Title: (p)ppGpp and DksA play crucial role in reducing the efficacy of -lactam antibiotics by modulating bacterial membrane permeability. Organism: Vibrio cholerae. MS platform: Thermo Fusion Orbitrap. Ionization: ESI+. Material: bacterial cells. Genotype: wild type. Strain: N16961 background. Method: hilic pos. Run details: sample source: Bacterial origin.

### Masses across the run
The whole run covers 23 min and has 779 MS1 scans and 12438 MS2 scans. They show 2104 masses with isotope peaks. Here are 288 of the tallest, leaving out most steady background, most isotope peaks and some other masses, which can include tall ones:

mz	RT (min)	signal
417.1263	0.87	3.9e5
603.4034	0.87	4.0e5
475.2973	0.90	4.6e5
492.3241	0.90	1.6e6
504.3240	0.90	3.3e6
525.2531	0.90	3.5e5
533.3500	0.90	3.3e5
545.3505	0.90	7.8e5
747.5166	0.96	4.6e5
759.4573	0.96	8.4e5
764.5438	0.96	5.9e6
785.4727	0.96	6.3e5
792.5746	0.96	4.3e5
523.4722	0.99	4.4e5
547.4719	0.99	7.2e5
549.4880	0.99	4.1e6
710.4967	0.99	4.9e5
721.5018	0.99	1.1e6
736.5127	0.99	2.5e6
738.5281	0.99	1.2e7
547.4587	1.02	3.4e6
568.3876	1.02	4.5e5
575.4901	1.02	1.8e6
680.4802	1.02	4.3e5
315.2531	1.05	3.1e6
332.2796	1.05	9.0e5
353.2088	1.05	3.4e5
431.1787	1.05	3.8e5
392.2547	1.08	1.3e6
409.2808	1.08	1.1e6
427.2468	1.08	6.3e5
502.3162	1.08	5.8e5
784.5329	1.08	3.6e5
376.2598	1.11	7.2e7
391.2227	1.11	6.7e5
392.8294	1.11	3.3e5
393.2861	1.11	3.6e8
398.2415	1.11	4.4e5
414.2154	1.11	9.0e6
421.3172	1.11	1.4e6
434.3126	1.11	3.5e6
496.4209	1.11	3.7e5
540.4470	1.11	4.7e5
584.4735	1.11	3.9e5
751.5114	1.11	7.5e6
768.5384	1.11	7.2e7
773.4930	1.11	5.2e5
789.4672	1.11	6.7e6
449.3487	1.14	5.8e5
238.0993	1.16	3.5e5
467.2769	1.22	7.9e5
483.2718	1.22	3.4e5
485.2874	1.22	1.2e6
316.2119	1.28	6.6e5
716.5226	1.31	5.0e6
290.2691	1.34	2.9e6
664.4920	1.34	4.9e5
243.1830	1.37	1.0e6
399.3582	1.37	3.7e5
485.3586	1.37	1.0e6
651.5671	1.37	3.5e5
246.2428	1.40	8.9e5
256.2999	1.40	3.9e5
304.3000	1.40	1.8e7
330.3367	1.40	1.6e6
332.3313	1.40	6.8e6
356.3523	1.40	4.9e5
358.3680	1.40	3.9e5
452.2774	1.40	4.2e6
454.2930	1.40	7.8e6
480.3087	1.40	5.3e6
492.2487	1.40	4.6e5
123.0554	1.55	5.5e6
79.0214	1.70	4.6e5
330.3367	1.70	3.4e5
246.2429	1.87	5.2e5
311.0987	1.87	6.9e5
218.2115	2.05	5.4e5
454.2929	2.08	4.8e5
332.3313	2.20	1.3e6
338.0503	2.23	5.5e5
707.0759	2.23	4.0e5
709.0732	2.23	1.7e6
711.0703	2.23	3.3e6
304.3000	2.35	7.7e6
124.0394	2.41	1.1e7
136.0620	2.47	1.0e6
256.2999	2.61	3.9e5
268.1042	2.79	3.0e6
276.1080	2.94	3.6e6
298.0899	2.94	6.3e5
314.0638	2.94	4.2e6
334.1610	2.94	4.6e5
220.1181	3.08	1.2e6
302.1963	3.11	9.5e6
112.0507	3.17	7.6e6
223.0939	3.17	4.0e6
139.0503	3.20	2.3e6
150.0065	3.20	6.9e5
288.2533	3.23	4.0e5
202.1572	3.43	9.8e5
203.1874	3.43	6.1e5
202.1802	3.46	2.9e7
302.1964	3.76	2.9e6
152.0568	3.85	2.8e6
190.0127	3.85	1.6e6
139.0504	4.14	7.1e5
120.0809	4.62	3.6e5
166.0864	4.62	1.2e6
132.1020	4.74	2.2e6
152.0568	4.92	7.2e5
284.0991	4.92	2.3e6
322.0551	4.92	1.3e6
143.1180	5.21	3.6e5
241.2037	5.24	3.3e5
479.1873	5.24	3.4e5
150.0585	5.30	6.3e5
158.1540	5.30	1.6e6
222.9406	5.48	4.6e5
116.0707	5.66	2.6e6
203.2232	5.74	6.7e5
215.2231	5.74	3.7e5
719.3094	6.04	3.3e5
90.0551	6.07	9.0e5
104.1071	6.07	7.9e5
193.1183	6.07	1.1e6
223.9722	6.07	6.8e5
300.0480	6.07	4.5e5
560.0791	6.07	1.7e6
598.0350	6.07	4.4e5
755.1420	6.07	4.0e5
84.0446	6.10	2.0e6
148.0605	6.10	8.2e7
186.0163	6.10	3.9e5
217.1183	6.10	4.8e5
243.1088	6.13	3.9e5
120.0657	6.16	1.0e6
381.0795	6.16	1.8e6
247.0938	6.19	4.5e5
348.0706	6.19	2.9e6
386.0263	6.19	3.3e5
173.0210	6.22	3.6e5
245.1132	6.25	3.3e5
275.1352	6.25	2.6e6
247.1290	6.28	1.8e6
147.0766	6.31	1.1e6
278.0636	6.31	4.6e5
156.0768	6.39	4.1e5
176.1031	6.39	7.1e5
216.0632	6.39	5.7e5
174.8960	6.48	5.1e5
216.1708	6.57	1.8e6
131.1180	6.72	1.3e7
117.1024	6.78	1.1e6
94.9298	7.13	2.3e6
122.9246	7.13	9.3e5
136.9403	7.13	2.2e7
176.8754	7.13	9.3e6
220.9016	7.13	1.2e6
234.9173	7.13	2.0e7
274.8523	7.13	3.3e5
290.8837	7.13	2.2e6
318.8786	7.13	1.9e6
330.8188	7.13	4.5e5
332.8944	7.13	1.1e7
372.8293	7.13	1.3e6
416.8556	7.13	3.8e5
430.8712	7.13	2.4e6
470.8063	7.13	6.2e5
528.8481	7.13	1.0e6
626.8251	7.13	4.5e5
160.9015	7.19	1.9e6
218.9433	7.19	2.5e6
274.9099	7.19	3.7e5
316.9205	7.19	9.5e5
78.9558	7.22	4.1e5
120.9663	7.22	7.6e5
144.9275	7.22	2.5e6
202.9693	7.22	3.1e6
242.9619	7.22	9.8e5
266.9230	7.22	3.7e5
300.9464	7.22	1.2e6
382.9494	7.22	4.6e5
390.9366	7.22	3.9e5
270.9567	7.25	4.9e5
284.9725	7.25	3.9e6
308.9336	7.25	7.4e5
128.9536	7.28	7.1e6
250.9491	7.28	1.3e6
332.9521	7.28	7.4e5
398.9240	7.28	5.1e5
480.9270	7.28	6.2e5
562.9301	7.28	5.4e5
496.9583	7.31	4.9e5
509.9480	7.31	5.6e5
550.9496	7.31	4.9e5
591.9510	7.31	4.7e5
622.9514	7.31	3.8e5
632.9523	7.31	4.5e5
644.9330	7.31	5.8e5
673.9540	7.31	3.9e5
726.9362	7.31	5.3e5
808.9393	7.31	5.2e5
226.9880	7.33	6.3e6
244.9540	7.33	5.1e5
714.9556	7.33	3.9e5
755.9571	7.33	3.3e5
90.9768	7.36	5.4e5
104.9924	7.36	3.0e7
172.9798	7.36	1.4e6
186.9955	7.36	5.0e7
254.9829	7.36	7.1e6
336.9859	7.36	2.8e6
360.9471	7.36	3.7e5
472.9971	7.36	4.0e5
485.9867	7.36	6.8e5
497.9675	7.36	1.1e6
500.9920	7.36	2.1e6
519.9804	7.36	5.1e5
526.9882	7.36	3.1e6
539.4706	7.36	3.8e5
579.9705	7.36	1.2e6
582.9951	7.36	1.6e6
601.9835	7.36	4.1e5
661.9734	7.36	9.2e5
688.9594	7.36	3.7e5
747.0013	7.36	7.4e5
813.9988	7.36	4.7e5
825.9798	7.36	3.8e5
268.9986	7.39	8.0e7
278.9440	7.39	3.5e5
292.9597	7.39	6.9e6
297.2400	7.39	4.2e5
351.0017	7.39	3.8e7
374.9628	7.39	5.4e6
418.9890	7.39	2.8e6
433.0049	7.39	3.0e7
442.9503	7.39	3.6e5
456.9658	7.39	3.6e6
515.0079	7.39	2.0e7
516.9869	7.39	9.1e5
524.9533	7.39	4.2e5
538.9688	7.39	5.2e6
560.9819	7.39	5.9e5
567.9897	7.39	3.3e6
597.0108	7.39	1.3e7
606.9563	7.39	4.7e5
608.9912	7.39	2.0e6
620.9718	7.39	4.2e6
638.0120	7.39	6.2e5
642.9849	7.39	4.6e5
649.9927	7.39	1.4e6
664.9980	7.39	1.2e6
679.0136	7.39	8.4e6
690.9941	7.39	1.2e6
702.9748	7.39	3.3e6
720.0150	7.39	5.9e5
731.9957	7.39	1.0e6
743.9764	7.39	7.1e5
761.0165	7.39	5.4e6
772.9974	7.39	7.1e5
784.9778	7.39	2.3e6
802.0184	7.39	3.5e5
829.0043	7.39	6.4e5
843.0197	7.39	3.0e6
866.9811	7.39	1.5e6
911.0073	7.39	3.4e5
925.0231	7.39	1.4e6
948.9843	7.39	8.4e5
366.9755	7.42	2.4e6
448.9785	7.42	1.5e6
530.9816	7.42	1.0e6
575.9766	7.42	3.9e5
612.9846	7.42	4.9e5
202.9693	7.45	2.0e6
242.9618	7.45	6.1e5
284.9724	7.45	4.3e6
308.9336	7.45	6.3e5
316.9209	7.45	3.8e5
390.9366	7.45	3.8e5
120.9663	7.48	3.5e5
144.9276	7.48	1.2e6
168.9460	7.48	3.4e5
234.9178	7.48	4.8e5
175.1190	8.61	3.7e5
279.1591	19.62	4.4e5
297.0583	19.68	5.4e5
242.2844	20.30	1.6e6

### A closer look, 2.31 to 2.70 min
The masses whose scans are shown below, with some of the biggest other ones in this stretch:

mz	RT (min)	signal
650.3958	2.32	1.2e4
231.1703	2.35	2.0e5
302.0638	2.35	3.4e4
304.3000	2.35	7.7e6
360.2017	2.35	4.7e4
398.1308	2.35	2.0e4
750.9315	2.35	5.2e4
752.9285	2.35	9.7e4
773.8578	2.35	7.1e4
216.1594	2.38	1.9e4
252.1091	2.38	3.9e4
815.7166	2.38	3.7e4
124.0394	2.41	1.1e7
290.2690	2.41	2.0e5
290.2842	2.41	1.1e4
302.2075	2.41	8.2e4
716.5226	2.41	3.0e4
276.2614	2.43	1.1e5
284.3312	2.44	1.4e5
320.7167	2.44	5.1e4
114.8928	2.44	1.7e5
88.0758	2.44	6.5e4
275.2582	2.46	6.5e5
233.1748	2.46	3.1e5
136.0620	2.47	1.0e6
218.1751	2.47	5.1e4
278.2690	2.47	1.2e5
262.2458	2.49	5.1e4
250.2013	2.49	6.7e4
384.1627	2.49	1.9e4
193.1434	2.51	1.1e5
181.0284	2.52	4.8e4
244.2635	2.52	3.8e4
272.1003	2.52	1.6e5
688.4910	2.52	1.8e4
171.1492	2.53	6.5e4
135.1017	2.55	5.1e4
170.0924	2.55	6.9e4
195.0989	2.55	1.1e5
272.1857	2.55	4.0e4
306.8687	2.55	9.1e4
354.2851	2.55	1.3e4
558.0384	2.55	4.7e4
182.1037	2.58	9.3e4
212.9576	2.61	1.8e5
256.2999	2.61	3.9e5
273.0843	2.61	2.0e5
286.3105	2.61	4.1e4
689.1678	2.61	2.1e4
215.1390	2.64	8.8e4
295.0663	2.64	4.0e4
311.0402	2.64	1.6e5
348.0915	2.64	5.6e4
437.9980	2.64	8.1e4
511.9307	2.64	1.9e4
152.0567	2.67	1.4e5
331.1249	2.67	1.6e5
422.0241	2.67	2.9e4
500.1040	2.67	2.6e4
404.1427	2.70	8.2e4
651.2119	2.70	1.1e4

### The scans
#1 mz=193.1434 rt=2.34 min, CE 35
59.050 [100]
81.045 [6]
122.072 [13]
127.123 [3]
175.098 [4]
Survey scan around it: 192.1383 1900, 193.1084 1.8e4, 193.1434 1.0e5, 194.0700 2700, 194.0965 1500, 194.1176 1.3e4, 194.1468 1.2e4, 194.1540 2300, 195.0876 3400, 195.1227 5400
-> Ion C9H21O4+, likely [M+H]+ of C9H20O4; structure open. (p = 0.97). Likely class: Organooxygen compounds.
Annotated peaks: m/z 59.050 C3H7O+
Candidates for C9H20O4 [M+H]+, with the chance of each: 2-[2-(2-hydroxypropoxy)propoxy]propan-1-ol, CC(O)COC(C)COC(C)CO (13%); 3-[3-(3-hydroxypropoxy)propoxy]propan-1-ol, OCCCOCCCOCCCO (6%); 1-[2-(2-hydroxypropoxy)propoxy]propan-2-ol, CC(O)COCC(C)OCC(C)O (4%); not listed (77%)

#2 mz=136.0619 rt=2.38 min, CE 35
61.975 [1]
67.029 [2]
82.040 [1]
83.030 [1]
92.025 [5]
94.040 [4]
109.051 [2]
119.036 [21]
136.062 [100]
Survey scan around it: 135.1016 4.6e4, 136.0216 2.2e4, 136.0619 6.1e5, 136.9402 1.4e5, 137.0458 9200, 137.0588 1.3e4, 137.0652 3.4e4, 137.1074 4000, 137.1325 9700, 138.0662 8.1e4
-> Putatively Adenine (C5H5N5, [M+H]+): Nc1ncnc2nc[nH]c12. (Organoheterocyclic compounds / Imidazopyrimidines).
Annotated peaks: m/z 67.029 C3H3N2+ loss of C2H3N3; m/z 82.040 C3H4N3+ loss of C2H2N2; m/z 92.025 C4H2N3+ loss of CH4N2; m/z 94.040 C4H4N3+ loss of CH2N2; m/z 109.051 C4H5N4+ loss of HCN; m/z 119.036 C5H3N4+ loss of NH3; m/z 136.062 C5H6N5+ (precursor)

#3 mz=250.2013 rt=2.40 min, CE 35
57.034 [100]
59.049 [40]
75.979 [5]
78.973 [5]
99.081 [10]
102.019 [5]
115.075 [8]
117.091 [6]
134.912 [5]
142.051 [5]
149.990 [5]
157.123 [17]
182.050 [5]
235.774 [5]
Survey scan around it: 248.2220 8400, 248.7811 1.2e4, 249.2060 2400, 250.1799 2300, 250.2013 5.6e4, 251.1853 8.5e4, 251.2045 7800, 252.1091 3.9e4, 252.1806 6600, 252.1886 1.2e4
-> Best ion formula, uncertain: C12H28NO4+. (p = 0.67).
Annotated peaks: m/z 57.034 C3H5O+; m/z 59.049 C3H7O+; m/z 99.081 C6H11O+; m/z 115.075 C6H11O2+; m/z 117.091 C6H13O2+; m/z 157.123 C9H17O2+

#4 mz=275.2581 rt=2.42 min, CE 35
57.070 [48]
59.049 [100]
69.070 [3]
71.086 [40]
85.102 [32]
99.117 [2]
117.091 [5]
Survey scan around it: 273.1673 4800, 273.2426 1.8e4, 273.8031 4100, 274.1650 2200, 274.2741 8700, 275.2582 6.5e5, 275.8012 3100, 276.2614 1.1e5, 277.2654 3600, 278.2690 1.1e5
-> Ion C16H35O3+, likely [M+H]+ of C16H34O3; structure open. (p = 0.99).
Annotated peaks: m/z 57.070 C4H9+; m/z 59.049 C3H7O+; m/z 71.086 C5H11+; m/z 85.102 C6H13+; m/z 117.091 C6H13O2+
Candidates for C16H34O3 [M+H]+, with the chance of each: 1-(1-decoxypropan-2-yloxy)propan-2-ol, CCCCCCCCCCOCC(C)OCC(C)O (11%); CC(C)CCCC(C)CCOCC(C)OCC(C)O (in silico) (8%); not listed (81%)

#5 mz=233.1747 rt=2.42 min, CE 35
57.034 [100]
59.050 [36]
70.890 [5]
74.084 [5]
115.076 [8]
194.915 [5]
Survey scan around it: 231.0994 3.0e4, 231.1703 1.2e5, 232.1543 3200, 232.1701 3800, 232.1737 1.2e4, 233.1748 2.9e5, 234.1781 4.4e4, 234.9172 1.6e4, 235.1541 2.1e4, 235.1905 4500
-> Ion formula C12H25O4+; adduct and structure open. (p = 0.98).
Annotated peaks: m/z 57.034 C3H5O+; m/z 59.050 C3H7O+; m/z 115.076 C6H11O2+
Candidates, with the chance of each: C=CCOCC(C)OCC(C)OCC(C)O as [M+H]+ (5%); Tetrapropylene glycol, CC(O)COC(C)COC(C)COC(C)CO as [M+H-H2O]+ (5%); not listed (90%)

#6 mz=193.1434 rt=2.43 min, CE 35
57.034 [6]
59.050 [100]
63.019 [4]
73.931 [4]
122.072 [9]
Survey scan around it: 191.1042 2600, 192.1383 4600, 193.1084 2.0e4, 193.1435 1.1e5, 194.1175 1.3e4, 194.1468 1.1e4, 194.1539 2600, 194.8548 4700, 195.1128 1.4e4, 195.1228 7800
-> Ion formula C9H21O4+; adduct and structure open. (p = 0.97).
Annotated peaks: m/z 57.034 C3H5O+; m/z 59.050 C3H7O+

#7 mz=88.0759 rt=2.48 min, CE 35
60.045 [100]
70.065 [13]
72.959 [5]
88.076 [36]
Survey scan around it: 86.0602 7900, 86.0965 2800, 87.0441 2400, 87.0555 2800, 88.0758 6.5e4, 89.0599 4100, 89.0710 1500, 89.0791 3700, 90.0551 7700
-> Ion formula C4H10NO+; adduct and structure open. Possibly formed in the source. (p = 1.00).
Annotated peaks: m/z 60.045 C2H6NO+ loss of C2H4; m/z 70.065 C4H8N+ loss of H2O; m/z 88.076 C4H10NO+ (precursor)

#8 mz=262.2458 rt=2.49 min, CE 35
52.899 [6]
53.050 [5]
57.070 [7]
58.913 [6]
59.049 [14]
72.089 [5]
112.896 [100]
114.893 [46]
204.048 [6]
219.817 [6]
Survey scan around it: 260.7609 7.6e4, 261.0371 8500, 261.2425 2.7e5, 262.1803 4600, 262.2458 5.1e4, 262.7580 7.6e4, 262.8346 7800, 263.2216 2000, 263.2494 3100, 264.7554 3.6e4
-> Ion formula C15H33O3+; adduct and structure open. What was isolated is the M+1 isotope of that ion. The spectrum may be mixed.

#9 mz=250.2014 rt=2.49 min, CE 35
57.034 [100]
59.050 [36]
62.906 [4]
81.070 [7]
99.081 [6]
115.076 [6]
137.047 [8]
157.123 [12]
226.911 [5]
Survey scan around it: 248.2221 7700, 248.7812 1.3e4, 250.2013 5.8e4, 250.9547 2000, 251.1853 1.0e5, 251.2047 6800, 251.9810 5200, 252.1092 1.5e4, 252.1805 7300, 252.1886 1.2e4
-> Best ion formula, uncertain: C12H28NO4+. (p = 0.67).
Annotated peaks: m/z 57.034 C3H5O+; m/z 59.050 C3H7O+; m/z 81.070 C6H9+; m/z 99.081 C6H11O+; m/z 115.076 C6H11O2+; m/z 157.123 C9H17O2+

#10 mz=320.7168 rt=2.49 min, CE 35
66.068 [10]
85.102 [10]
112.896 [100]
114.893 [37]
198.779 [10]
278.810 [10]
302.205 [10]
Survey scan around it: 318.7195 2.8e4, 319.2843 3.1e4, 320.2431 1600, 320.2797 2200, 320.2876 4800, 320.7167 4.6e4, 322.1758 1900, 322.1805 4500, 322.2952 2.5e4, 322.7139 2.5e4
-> Reads as inorganic or metal-containing ion. This scan alone may not settle the call. (p = 0.78)

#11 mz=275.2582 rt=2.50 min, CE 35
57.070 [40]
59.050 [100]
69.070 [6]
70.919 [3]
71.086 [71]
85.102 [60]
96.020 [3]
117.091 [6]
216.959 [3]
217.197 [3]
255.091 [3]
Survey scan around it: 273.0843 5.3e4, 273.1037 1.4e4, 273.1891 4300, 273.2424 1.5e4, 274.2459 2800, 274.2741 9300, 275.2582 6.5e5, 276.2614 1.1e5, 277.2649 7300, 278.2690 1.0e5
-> Ion C16H35O3+, likely [M+H]+ of C16H34O3; structure open. (p = 0.99).
Annotated peaks: m/z 57.070 C4H9+; m/z 59.050 C3H7O+; m/z 69.070 C5H9+; m/z 71.086 C5H11+; m/z 85.102 C6H13+; m/z 117.091 C6H13O2+
Candidates for C16H34O3 [M+H]+, with the chance of each: 1-(1-decoxypropan-2-yloxy)propan-2-ol, CCCCCCCCCCOCC(C)OCC(C)O (11%); CC(C)CCCC(C)CCOCC(C)OCC(C)O (in silico) (8%); not listed (81%)

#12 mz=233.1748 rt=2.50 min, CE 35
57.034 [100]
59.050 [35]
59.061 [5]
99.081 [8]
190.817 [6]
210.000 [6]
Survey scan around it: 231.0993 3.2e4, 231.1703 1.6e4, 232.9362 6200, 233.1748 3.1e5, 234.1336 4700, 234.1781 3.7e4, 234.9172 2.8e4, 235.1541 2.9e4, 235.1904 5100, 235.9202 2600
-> Ion formula C12H25O4+; adduct and structure open. (p = 0.99).
Annotated peaks: m/z 57.034 C3H5O+; m/z 59.050 C3H7O+; m/z 99.081 C6H11O+

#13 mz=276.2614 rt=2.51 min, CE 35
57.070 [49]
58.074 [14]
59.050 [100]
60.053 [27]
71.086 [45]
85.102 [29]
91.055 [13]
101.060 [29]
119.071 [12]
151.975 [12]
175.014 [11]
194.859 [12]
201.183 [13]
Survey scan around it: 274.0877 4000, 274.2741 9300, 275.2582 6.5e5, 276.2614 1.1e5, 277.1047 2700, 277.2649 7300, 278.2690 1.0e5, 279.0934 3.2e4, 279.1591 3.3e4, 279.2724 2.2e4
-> Ion C16H35O3+, likely [M+H]+ of C16H34O3; structure open. What was isolated is the M+1 isotope of that ion. (p = 0.90)

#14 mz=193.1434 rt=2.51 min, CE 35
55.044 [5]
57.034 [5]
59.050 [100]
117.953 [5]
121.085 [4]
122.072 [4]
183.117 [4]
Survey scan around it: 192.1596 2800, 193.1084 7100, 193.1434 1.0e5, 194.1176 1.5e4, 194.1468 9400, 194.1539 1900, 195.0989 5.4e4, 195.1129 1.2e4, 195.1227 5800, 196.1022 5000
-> Ion formula C9H21O4+; adduct and structure open. (p = 0.93).
Annotated peaks: m/z 57.034 C3H5O+; m/z 59.050 C3H7O+
Candidates for C9H20O4 [M+H]+, with the chance of each: 2-[2-(2-hydroxypropoxy)propoxy]propan-1-ol, CC(O)COC(C)COC(C)CO (26%); 3-[3-(3-hydroxypropoxy)propoxy]propan-1-ol, OCCCOCCCOCCCO (11%); CC(CO)OCCCOCCCO (in silico) (3%); not listed (60%)

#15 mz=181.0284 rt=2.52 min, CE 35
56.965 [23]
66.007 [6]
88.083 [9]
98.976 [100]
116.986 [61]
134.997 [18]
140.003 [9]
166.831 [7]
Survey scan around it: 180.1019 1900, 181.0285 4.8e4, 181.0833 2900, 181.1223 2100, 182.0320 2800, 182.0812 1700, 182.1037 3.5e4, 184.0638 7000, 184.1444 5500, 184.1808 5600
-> Reads as inorganic or metal-containing ion. (p = 0.80)

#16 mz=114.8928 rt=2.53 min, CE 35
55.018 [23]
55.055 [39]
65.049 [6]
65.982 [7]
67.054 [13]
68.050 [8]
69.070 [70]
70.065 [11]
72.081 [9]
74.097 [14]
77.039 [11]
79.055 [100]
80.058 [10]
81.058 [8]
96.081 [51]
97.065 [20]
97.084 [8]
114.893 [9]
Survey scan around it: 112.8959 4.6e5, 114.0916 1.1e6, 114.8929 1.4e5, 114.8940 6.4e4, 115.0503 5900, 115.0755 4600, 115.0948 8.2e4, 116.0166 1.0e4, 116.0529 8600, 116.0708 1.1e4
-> No formula scored well. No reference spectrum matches. The spectrum may be mixed.

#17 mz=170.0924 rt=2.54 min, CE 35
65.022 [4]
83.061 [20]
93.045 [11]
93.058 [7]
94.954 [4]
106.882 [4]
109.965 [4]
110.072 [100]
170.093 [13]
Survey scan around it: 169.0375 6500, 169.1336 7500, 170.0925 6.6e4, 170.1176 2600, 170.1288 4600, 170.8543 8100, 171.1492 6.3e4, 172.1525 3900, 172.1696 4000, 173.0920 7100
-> [M+H]+ of C7H11N3O2; best candidate, uncertain: Histidine methyl ester, COC(=O)C(N)Cc1c[nH]cn1. (p = 0.55). Likely class: Carboxylic acids and derivatives.
Annotated peaks: m/z 83.061 C4H7N2+ loss of C3H5NO2; m/z 93.045 C5H5N2+ loss of C2H7NO2; m/z 110.072 C5H8N3+ loss of C2H4O2; m/z 170.093 C7H12N3O2+ (precursor)
Candidates for C7H11N3O2 [M+H]+, with the chance of each: Histidine methyl ester, COC(=O)C(N)Cc1c[nH]cn1 (55%); not listed (45%)

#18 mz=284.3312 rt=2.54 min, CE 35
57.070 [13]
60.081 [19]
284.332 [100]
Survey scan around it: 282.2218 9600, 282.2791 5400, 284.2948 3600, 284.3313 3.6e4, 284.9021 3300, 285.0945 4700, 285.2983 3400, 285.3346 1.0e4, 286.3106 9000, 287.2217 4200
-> Ion C19H42N+, likely [M]+ of C19H42N; structure open. (p = 0.98). Likely class: Organonitrogen compounds.
Annotated peaks: m/z 57.070 C4H9+; m/z 60.081 C3H10N+; m/z 284.332 C19H42N+ (precursor)

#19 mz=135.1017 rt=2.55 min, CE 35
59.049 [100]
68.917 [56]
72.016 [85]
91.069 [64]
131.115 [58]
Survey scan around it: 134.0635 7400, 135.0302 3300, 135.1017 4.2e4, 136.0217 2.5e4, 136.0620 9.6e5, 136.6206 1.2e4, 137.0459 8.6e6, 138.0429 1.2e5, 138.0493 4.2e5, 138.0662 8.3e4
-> Ion C6H15O3+, likely [M+H]+ of C6H14O3; structure open. Some main peaks are unassigned, so the spectrum may be mixed.

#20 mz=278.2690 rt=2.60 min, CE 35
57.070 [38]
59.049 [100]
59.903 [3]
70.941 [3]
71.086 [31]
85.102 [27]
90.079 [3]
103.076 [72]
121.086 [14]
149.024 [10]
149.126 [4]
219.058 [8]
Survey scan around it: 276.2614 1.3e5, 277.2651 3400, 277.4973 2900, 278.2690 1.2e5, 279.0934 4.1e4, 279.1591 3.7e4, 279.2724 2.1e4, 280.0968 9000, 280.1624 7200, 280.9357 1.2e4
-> Tentatively 1-[2-(2-methoxyethoxy)ethoxy]decane, CCCCCCCCCCOCCOCCOC or a related isomer (C15H32O3, [M+NH4]+). (p = 0.52). Likely class: Organooxygen compounds.
Annotated peaks: m/z 57.070 C4H9+; m/z 59.049 C3H7O+; m/z 71.086 C5H11+; m/z 85.102 C6H13+; m/z 103.076 C5H11O2+; m/z 121.086 C5H13O3+

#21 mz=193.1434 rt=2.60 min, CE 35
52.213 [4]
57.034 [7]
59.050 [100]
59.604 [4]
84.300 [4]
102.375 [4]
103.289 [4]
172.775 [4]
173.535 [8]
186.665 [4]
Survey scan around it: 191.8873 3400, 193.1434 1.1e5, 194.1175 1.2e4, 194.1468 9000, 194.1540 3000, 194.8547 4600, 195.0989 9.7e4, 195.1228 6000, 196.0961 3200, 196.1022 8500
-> Ion C9H21O4+, likely [M+H]+ of C9H20O4; structure open. (p = 0.97). Likely class: Organooxygen compounds.
Annotated peaks: m/z 57.034 C3H5O+; m/z 59.050 C3H7O+
Candidates for C9H20O4 [M+H]+, with the chance of each: 2-[2-(2-hydroxypropoxy)propoxy]propan-1-ol, CC(O)COC(C)COC(C)CO (19%); 1-[2-(2-hydroxypropoxy)propoxy]propan-2-ol, CC(O)COCC(C)OCC(C)O (10%); 3-[3-(3-hydroxypropoxy)propoxy]propan-1-ol, OCCCOCCCOCCCO (7%); not listed (64%)

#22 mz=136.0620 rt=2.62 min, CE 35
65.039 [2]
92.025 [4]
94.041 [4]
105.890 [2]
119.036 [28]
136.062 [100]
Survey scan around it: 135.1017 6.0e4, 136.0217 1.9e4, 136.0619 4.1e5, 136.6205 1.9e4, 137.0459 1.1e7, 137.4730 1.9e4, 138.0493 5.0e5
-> Ion formula C5H6N5+; adduct and structure open. (p = 1.00).
Annotated peaks: m/z 92.025 C4H2N3+ loss of CH4N2; m/z 94.041 C4H4N3+ loss of CH2N2; m/z 119.036 C5H3N4+ loss of NH3; m/z 136.062 C5H6N5+ (precursor)

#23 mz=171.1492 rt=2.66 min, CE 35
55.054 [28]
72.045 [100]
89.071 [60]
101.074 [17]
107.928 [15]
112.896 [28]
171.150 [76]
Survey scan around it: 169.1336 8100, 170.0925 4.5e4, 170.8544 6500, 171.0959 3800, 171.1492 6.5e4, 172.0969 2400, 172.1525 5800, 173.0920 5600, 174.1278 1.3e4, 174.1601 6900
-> Ion C9H19N2O+, likely [M+H]+ of C9H18N2O; structure open. (p = 0.95).
Annotated peaks: m/z 55.054 C4H7+; m/z 72.045 C3H6NO+ loss of C6H13N; m/z 89.071 C3H9N2O+ loss of C6H10; m/z 171.150 C9H19N2O+ (precursor)
Candidates for C9H18N2O [M+H]+, with the chance of each: 3-Cyclohexyl-1,1-dimethylurea, CN(C)C(=O)NC1CCCCC1 (19%); not listed (81%)

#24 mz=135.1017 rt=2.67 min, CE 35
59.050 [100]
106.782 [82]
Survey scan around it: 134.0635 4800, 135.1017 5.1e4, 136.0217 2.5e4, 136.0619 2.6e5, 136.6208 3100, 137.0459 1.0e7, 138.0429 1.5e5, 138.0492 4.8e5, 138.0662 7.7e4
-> Ion C6H15O3+, likely [M+H]+ of C6H14O3; structure open. This scan alone may not settle the call. (p = 0.78).
Annotated peaks: m/z 59.050 C3H7O+ loss of C3H8O2
Candidates for C6H14O3 [M+H]+, with the chance of each: 1,2,6-Hexanetriol, OCCCCC(O)CO (31%); Diglyme, COCCOCCOC (16%); poly(propylene glycol) macromolecule, CC(O)COC(C)CO (10%); not listed (43%)

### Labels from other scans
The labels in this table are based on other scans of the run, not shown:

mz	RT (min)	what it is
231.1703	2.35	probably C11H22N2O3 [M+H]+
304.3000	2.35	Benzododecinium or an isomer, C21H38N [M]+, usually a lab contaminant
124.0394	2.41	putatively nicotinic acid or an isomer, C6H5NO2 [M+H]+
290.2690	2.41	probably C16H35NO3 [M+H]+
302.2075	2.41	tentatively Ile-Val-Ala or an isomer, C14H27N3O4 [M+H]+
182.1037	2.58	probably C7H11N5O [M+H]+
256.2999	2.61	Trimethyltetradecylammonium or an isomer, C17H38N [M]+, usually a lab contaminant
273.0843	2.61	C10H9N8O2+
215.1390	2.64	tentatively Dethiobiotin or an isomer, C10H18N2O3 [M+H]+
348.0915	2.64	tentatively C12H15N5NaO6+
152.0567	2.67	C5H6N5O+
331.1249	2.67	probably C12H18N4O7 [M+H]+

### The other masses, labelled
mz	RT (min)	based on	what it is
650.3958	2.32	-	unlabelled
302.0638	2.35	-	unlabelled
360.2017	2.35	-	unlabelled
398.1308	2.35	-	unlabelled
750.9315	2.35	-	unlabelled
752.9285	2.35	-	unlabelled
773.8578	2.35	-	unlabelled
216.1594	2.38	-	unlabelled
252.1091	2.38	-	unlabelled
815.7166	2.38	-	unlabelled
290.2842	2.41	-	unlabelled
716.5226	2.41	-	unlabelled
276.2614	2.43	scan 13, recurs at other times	perhaps an isotope peak of C16H35O3+ (perhaps background, or a peak's tail)
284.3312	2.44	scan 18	probably C19H42N [M]+
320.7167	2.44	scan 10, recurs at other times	probably an inorganic or metal-containing ion (perhaps background, or a peak's tail)
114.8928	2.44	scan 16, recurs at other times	unlabelled (perhaps background, or a peak's tail)
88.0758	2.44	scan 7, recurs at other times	C4H10NO+ (perhaps background, or a peak's tail)
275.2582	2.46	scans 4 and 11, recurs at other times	probably C16H34O3 [M+H]+ (perhaps background, or a peak's tail)
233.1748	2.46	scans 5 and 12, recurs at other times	C12H25O4+ (perhaps background, or a peak's tail)
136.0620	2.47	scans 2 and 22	putatively Adenine, C5H5N5 [M+H]+
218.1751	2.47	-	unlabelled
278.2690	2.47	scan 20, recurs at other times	tentatively 1-[2-(2-methoxyethoxy)ethoxy]decane or an isomer, C15H32O3 [M+NH4]+, usually a lab contaminant (perhaps background, or a peak's tail)
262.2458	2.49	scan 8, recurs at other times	perhaps an isotope peak of C15H33O3+ (perhaps background, or a peak's tail)
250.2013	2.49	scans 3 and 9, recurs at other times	tentatively C12H28NO4+ (perhaps background, or a peak's tail)
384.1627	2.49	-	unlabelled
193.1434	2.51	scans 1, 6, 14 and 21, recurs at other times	probably C9H20O4 [M+H]+ (perhaps background, or a peak's tail)
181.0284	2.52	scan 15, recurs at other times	probably an inorganic or metal-containing ion (perhaps background, or a peak's tail)
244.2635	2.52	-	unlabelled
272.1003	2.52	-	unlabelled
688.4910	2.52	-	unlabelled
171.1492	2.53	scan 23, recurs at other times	probably C9H18N2O [M+H]+ (perhaps background, or a peak's tail)
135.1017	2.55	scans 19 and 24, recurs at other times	probably C6H14O3 [M+H]+ (the spectrum may be mixed) (perhaps background, or a peak's tail)
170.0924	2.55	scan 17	tentatively Histidine methyl ester, C7H11N3O2 [M+H]+
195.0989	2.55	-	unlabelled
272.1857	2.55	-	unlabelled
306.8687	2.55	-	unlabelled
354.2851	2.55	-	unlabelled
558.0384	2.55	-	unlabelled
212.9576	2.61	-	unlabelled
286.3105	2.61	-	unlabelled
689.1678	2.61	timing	probably [2M+K]+ of the molecule that gives 348.0915 (tentatively C12H15N5O6)
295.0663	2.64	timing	probably [M+Na]+ of the molecule that gives 273.0843 (C10H8N8O2)
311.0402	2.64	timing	probably [M+K]+ of the molecule that gives 273.0843 (C10H8N8O2)
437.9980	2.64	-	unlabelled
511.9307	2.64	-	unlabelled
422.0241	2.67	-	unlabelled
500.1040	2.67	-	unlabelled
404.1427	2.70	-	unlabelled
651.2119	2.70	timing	probably [2M+H]+ of the molecule that gives 348.0915 (tentatively C12H15N5O6)

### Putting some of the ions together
- At 2.61 min, 3 masses probably come from one molecule, C10H8N8O2: 273.0843 [M+H]+, 295.0663 [M+Na]+ and 311.0402 [M+K]+.
- At 2.64 min, 3 masses probably come from one molecule, C12H15N5O6: 348.0915 [M+Na]+, 651.2119 [2M+H]+ and 689.1678 [2M+K]+.